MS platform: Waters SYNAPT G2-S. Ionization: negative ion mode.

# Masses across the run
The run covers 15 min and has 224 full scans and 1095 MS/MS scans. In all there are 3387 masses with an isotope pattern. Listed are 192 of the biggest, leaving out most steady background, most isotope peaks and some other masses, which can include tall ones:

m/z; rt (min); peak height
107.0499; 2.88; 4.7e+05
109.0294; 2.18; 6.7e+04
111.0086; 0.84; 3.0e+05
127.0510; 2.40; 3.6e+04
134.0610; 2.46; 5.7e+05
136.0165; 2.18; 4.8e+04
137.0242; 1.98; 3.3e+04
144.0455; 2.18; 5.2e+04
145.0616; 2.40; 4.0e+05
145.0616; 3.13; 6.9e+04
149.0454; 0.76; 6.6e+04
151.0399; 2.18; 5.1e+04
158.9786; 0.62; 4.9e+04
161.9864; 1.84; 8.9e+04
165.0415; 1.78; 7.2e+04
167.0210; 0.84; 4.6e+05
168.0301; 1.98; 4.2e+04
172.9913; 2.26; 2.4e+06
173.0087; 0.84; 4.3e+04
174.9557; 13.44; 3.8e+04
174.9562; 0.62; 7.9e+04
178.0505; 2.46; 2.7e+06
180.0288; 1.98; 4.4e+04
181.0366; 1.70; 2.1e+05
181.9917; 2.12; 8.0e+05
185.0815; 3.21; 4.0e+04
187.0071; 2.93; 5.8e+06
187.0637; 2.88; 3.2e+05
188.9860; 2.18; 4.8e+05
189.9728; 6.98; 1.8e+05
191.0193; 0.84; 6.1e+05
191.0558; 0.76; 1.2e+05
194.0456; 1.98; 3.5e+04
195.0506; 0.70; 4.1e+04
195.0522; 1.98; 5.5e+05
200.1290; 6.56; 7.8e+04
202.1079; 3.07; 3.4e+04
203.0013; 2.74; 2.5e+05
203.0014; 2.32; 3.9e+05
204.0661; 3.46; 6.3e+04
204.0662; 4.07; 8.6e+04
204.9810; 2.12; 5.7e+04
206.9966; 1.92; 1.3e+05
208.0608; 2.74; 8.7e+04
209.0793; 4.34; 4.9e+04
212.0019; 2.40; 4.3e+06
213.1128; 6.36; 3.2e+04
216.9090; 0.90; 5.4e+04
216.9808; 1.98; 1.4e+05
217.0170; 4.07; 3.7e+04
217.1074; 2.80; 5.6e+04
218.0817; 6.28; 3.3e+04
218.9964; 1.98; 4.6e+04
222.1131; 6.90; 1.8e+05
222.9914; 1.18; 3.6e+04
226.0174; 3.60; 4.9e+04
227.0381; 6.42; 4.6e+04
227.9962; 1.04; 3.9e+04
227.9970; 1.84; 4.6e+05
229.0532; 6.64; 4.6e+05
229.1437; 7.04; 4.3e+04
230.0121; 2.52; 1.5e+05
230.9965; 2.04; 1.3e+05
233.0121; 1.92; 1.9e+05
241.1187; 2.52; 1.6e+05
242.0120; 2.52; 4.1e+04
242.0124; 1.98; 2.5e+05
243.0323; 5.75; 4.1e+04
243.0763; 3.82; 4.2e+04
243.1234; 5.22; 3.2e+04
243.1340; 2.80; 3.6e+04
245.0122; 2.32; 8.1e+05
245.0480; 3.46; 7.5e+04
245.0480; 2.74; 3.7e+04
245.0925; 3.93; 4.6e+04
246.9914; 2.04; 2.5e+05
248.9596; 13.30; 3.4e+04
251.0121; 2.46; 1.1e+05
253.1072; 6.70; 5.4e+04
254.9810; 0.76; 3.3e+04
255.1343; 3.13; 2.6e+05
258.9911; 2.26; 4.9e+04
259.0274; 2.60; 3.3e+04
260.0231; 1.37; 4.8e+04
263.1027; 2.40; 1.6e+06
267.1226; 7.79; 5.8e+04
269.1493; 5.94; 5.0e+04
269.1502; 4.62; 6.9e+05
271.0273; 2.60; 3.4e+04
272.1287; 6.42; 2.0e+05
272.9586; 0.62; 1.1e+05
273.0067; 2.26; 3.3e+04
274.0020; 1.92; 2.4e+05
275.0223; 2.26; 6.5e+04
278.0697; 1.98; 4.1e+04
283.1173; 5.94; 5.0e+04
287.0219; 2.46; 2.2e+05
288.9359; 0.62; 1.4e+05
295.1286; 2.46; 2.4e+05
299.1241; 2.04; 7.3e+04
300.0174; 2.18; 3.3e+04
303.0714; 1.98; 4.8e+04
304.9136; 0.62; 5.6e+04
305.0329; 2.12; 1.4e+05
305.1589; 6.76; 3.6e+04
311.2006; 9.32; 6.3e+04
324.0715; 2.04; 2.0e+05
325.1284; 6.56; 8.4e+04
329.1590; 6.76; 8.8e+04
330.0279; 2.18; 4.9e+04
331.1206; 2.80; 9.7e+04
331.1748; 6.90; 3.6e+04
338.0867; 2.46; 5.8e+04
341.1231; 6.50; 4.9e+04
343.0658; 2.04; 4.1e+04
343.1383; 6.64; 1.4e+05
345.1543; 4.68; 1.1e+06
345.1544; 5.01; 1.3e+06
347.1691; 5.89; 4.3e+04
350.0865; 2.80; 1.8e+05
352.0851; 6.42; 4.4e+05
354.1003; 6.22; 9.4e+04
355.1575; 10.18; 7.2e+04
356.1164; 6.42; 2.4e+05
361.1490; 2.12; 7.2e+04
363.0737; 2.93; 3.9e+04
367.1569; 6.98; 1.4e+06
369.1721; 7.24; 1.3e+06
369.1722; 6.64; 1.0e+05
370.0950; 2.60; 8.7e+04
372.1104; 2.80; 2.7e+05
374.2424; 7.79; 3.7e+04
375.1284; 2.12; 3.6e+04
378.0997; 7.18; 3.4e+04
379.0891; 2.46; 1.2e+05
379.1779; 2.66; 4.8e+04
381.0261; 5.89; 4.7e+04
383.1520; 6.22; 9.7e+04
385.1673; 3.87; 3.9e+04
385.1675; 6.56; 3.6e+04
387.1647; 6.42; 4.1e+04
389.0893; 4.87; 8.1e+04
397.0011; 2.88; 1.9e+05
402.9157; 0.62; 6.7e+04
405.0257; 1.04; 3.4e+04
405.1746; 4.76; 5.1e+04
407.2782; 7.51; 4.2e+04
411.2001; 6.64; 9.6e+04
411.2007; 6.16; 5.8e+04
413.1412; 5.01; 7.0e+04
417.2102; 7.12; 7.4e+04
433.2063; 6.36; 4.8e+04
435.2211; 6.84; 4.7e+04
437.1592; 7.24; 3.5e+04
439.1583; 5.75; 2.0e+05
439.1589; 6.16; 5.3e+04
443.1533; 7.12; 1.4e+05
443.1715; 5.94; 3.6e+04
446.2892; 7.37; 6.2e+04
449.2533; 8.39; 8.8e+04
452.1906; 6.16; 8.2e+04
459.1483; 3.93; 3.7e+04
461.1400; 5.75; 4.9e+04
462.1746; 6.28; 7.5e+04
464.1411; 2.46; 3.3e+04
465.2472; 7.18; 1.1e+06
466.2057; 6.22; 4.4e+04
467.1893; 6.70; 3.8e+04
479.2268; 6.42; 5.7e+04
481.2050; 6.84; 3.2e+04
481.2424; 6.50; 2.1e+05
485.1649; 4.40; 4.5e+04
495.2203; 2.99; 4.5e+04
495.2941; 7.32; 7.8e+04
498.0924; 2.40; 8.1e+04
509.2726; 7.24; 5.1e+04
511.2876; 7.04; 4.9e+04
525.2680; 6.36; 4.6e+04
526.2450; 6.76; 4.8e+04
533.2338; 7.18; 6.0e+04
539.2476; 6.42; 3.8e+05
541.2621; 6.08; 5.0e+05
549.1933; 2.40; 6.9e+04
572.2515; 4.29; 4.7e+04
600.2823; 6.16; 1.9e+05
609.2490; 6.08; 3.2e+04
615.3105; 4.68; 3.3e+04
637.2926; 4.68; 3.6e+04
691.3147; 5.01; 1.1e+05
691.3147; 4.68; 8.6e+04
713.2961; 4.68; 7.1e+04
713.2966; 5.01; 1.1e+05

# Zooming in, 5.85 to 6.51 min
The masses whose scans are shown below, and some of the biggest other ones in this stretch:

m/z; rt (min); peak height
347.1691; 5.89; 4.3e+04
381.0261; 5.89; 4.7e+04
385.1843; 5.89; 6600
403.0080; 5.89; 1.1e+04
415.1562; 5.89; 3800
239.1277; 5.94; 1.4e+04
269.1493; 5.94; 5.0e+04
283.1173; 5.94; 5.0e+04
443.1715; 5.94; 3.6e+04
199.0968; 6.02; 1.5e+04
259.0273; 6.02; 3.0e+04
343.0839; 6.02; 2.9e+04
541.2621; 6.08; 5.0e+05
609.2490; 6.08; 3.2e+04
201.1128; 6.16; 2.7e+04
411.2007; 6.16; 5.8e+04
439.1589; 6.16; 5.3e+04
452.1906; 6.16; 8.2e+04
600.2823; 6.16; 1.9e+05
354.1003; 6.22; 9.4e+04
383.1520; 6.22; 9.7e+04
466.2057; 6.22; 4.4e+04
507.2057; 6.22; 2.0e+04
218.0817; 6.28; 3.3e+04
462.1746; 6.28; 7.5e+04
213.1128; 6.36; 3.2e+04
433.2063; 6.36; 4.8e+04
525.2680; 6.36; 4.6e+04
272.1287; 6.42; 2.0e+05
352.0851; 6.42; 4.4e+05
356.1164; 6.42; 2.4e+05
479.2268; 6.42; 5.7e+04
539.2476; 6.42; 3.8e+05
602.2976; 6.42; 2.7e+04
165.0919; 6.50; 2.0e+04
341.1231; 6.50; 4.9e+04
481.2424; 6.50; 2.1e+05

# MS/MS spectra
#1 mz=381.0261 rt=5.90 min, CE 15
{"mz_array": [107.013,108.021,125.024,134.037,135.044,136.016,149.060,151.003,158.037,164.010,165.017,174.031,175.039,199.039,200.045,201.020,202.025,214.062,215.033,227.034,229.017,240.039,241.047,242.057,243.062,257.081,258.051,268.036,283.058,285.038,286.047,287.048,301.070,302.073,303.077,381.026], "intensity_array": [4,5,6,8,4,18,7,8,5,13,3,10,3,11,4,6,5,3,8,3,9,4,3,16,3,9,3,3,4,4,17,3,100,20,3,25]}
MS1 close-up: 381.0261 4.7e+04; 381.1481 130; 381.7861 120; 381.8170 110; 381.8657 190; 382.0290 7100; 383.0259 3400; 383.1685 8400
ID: C16H13O9S-; most likely C16H14O9S as [M-H]-. No structure assigned.
Assigned peaks: 381.026 C16H13O9S- precursor; 301.070 C16H13O6- loss of SO3; 257.081 C15H13O4-; 229.017 C9H9O5S-; 199.039 C12H7O3-; 149.060 C9H9O2-; 125.024 C6H5O3-
Chance of each structure for C16H14O9S [M-H]-: hesperetin 3'-O-sulfate, COc1ccc(C2CC(=O)c3c(O)cc(O)cc3O2)cc1OS(=O)(=O)O (11%); COc1cc(C2CC(=O)c3c(O)cc(O)cc3O2)ccc1OS(=O)(=O)O (in silico) (3%); something else (86%)

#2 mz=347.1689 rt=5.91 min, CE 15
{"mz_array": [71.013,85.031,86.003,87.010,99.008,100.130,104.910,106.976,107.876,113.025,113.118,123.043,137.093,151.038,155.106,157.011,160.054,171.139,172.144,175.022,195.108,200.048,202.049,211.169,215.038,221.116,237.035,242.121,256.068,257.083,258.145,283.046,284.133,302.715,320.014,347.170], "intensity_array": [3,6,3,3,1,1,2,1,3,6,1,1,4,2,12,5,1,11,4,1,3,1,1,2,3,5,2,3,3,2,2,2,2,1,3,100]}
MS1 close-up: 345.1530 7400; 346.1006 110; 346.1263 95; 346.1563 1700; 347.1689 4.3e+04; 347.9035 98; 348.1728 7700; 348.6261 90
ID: Tentative composition C16H27O8-. A better scan would help confirm this.

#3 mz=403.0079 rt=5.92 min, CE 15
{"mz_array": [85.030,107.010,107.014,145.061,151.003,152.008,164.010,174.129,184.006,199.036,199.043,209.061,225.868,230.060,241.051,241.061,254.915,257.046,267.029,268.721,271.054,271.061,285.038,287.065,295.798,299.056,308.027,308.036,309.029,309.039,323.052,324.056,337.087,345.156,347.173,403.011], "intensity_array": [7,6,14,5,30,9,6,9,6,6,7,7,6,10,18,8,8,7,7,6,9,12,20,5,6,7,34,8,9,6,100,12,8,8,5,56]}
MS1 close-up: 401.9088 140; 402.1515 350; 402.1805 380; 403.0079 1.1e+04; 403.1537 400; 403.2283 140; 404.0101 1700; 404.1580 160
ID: Elutes with scan 1, and together they fit one molecule, C16H14O9S, as [M-H]- there and [M+Na-2H]- here. That would make the ion C16H12NaO9S-.
Assigned peaks: 403.011 C16H12NaO9S- precursor; 323.052 C16H12NaO6- loss of SO3; 309.039 C15H10NaO6- loss of CH2O3S; 241.051 C14H9O4-; 209.061 C14H9O2-; 85.030 C4H5O2-

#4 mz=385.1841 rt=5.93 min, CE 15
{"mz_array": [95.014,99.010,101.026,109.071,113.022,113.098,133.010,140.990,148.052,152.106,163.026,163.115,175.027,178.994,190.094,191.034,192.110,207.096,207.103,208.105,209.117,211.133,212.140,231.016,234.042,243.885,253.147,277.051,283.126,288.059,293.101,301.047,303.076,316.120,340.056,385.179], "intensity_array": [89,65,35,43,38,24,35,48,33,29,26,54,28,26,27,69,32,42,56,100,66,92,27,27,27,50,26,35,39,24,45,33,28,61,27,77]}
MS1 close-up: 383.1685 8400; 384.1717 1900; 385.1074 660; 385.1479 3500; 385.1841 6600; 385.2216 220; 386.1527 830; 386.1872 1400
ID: Formula: undetermined. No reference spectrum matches.

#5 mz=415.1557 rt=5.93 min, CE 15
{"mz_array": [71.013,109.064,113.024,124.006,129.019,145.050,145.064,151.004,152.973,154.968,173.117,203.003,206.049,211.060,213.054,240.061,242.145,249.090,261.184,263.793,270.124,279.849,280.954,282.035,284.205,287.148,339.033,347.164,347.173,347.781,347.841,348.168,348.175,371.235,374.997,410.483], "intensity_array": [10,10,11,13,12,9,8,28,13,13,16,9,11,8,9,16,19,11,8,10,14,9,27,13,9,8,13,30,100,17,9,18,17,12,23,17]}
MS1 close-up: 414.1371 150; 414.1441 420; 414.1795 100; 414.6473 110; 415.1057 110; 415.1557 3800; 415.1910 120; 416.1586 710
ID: Tentative composition C17H28NaO10-. This ion alone may not settle the call.

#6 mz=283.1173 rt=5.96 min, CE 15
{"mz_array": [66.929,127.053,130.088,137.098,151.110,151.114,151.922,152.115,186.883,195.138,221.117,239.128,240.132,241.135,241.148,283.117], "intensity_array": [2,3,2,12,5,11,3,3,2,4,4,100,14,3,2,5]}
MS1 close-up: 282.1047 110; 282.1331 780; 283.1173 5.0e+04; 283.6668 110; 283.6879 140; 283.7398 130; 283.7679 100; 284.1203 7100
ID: Tentative composition C14H19O6-. A better scan would help confirm this.
Assigned peaks: 283.117 C14H19O6- precursor; 239.128 C13H19O4- loss of CO2; 221.117 C13H17O3- loss of CH2O3; 151.114 C10H15O-; 137.098 C9H13O-

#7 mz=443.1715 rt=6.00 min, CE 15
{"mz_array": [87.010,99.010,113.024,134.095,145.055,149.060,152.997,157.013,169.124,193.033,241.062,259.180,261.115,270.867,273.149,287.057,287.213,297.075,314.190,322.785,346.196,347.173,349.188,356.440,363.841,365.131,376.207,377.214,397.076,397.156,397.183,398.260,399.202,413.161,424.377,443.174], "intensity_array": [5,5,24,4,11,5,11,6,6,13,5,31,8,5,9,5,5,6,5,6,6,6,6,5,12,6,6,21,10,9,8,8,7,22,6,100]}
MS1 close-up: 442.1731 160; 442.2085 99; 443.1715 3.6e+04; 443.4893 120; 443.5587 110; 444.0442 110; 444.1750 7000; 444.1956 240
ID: Tentative composition C24H27O8-. This ion alone may not settle the call.

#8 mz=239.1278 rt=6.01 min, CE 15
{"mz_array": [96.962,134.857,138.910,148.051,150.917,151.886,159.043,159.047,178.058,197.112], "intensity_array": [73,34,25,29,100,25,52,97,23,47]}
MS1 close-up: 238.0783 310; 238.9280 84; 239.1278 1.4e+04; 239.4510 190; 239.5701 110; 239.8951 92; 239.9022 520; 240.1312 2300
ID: Appears at about the same time as scan 6, whose fragments include this mass, so it may be a piece formed before the scan. Without that clue: Tentative composition C13H19O4-. A better scan would help confirm this. Some main peaks are unassigned, so the spectrum may be mixed.

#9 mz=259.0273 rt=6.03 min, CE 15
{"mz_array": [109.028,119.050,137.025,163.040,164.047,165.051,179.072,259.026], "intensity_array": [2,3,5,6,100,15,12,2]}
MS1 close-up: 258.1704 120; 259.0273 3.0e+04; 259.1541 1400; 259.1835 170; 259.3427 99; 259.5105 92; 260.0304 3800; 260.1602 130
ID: C10H11O6S-; most likely C9H10O4S as [M+HCOO]-. No structure assigned. This ion alone may not settle the call.
Assigned peaks: 259.026 C10H11O6S- precursor; 179.072 C10H11O3- loss of SO3; 163.040 C9H7O3- loss of CH4O3S; 137.025 C7H5O3-

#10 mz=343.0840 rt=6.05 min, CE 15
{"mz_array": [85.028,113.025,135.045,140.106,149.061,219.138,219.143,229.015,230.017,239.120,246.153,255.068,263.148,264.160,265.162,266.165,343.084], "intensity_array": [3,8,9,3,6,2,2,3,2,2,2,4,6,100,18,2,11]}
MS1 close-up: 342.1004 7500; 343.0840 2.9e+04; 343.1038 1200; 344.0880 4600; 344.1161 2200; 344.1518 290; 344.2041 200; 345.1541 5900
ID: The ion is C15H19O7S-. A better scan would help confirm this. Some main peaks are unassigned, so the spectrum may be mixed.

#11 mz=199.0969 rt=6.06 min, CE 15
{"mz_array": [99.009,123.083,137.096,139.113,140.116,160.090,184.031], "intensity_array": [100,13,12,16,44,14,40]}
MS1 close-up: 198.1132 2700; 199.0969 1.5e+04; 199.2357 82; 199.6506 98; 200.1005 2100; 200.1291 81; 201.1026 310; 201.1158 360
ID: Tentative composition C10H15O4-.

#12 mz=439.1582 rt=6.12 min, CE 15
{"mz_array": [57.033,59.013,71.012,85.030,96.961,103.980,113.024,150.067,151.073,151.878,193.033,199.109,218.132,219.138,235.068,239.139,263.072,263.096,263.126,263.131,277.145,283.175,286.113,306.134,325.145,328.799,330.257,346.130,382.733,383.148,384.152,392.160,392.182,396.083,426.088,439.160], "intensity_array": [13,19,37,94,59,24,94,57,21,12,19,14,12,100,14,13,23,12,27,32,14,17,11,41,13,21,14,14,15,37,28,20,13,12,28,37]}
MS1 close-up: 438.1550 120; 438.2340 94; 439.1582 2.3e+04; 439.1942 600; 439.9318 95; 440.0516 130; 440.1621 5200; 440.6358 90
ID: Tentative composition C21H27O10-. A better scan would help confirm this.

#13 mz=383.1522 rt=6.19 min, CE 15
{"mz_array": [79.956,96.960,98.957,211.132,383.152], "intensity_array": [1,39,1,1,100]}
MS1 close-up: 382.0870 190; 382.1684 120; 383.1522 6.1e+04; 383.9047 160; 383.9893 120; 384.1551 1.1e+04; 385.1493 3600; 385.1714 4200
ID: C19H27O6S-; most likely C19H28O6S as [M-H]-. No structure assigned. Class: Steroids and steroid derivatives.
Assigned peaks: 383.152 C19H27O6S- precursor; 96.960 HO4S-
Chance of each structure for C19H28O6S [M-H]-: 3beta-sulfooxy-16alpha-hydroxy-androst-5-en-17-one, CC12CCC3C(CC=C4CC(OS(=O)(=O)O)CCC43C)C1CC(O)C2=O (19%); CC12CCC3C(C(O)C=C4CC(OS(=O)(=O)O)CCC43C)C1CCC2=O (6%); 11-ketoetiocholanolone sulfate, CC12CC(=O)C3C(CCC4CC(OS(=O)(=O)O)CCC43C)C1CCC2=O (5%); 19-hydroxy-17-oxoandrost-5-en-3-yl sulfuric acid, CC12CCC3C(CC=C4CC(OS(=O)(=O)O)CCC43CO)C1CCC2=O (4%); CC12CCC3C(CC=C4CC(O)(OS(=O)(=O)O)CCC43C)C1CCC2=O (4%); something else (62%)

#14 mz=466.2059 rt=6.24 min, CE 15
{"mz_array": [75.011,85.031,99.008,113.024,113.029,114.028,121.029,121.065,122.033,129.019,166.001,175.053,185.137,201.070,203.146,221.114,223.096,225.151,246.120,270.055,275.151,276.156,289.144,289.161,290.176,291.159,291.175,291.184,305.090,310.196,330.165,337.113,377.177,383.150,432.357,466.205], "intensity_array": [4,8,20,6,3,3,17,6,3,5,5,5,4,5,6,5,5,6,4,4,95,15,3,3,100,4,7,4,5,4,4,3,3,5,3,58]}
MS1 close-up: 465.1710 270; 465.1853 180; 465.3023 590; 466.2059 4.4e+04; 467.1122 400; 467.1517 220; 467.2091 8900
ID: C23H32NO9-; most likely C23H33NO9 as [M-H]-. No structure assigned. A better scan would help confirm this.
Assigned peaks: 466.205 C23H32NO9- precursor; 383.150 C22H23O6-; 305.090 C12H17O9-; 291.175 C21H23O-; 291.159 C17H23O4-; 290.176 C17H24NO3-; 275.151 C13H23O6-; 225.151 C13H21O3-; 223.096 C12H15O4-; 203.146 C14H19O-; 201.070 C16H9-; 129.019 C5H5O4-; 121.065 C8H9O-; 121.029 C7H5O2-; 113.024 C5H5O3-; 99.008 C4H3O3-; 85.031 C4H5O2-

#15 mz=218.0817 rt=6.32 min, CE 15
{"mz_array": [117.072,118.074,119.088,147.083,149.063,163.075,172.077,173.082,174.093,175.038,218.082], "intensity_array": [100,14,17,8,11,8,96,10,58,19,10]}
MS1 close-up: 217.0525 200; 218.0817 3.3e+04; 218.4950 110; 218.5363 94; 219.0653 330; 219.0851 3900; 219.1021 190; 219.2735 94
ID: The ion is C12H12NO3-. Class: Carboxylic acids and derivatives.
Assigned peaks: 218.082 C12H12NO3- precursor; 174.093 C11H12NO- loss of CO2; 172.077 C11H10NO- loss of CH2O2; 147.083 C10H11O- loss of C2HNO2; 117.072 C9H9-

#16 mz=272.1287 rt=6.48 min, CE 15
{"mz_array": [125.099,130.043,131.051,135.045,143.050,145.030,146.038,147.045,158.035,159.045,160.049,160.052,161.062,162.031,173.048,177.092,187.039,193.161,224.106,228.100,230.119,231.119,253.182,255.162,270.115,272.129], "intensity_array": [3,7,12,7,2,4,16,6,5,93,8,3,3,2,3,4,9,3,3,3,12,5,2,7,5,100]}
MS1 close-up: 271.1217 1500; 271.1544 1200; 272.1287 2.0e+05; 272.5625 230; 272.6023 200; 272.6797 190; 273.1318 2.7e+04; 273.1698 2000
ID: The ion is C16H18NO3-.
Assigned peaks: 272.129 C16H18NO3- precursor; 230.119 C14H16NO2- loss of C2H2O; 187.039 C11H7O3- loss of C5H11N; 159.045 C10H7O2-; 147.045 C9H7O2-; 145.030 C9H5O2-; 135.045 C8H7O2-; 131.051 C9H7O-

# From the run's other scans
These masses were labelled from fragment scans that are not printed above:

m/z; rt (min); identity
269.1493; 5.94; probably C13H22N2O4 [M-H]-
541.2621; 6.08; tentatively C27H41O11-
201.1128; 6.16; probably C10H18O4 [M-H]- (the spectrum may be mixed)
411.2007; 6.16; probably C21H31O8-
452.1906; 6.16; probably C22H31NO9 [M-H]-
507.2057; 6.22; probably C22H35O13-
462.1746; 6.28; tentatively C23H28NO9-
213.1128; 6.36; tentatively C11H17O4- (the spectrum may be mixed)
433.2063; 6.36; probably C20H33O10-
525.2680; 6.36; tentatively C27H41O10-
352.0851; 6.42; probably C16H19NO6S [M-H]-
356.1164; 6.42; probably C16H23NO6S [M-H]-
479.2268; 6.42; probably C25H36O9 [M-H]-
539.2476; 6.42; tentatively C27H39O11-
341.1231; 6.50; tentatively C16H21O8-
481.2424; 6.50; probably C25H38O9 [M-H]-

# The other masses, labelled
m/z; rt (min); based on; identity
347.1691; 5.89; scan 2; tentatively C16H27O8-
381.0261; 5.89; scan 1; probably C16H14O9S [M-H]-
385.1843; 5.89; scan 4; unknown
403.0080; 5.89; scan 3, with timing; probably [M+Na-2H]- of the molecule that gives 381.0261 (C16H14O9S)
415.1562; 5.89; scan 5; tentatively C17H28NaO10-
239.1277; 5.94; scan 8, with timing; C13H19O4-, probably an in-source fragment of the molecule that gives 283.1173 (tentatively C14H19O6-)
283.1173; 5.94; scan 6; tentatively C14H19O6-
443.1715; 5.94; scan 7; tentatively C24H27O8-
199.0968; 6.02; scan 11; tentatively C10H15O4-
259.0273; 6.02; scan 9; probably C9H10O4S [M+HCOO]-
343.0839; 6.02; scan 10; probably C15H19O7S- (the spectrum may be mixed)
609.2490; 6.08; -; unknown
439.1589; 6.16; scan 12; tentatively C21H27O10-
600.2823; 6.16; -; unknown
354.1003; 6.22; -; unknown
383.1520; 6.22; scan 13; probably C19H28O6S [M-H]-
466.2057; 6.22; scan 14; probably C23H33NO9 [M-H]-
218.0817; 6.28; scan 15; C12H12NO3-
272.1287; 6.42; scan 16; C16H18NO3-
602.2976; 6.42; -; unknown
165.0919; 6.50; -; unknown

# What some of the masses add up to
- At 5.89 min, 2 masses probably come from one molecule, C16H14O9S: 381.0261 [M-H]- and 403.0080 [M+Na-2H]-.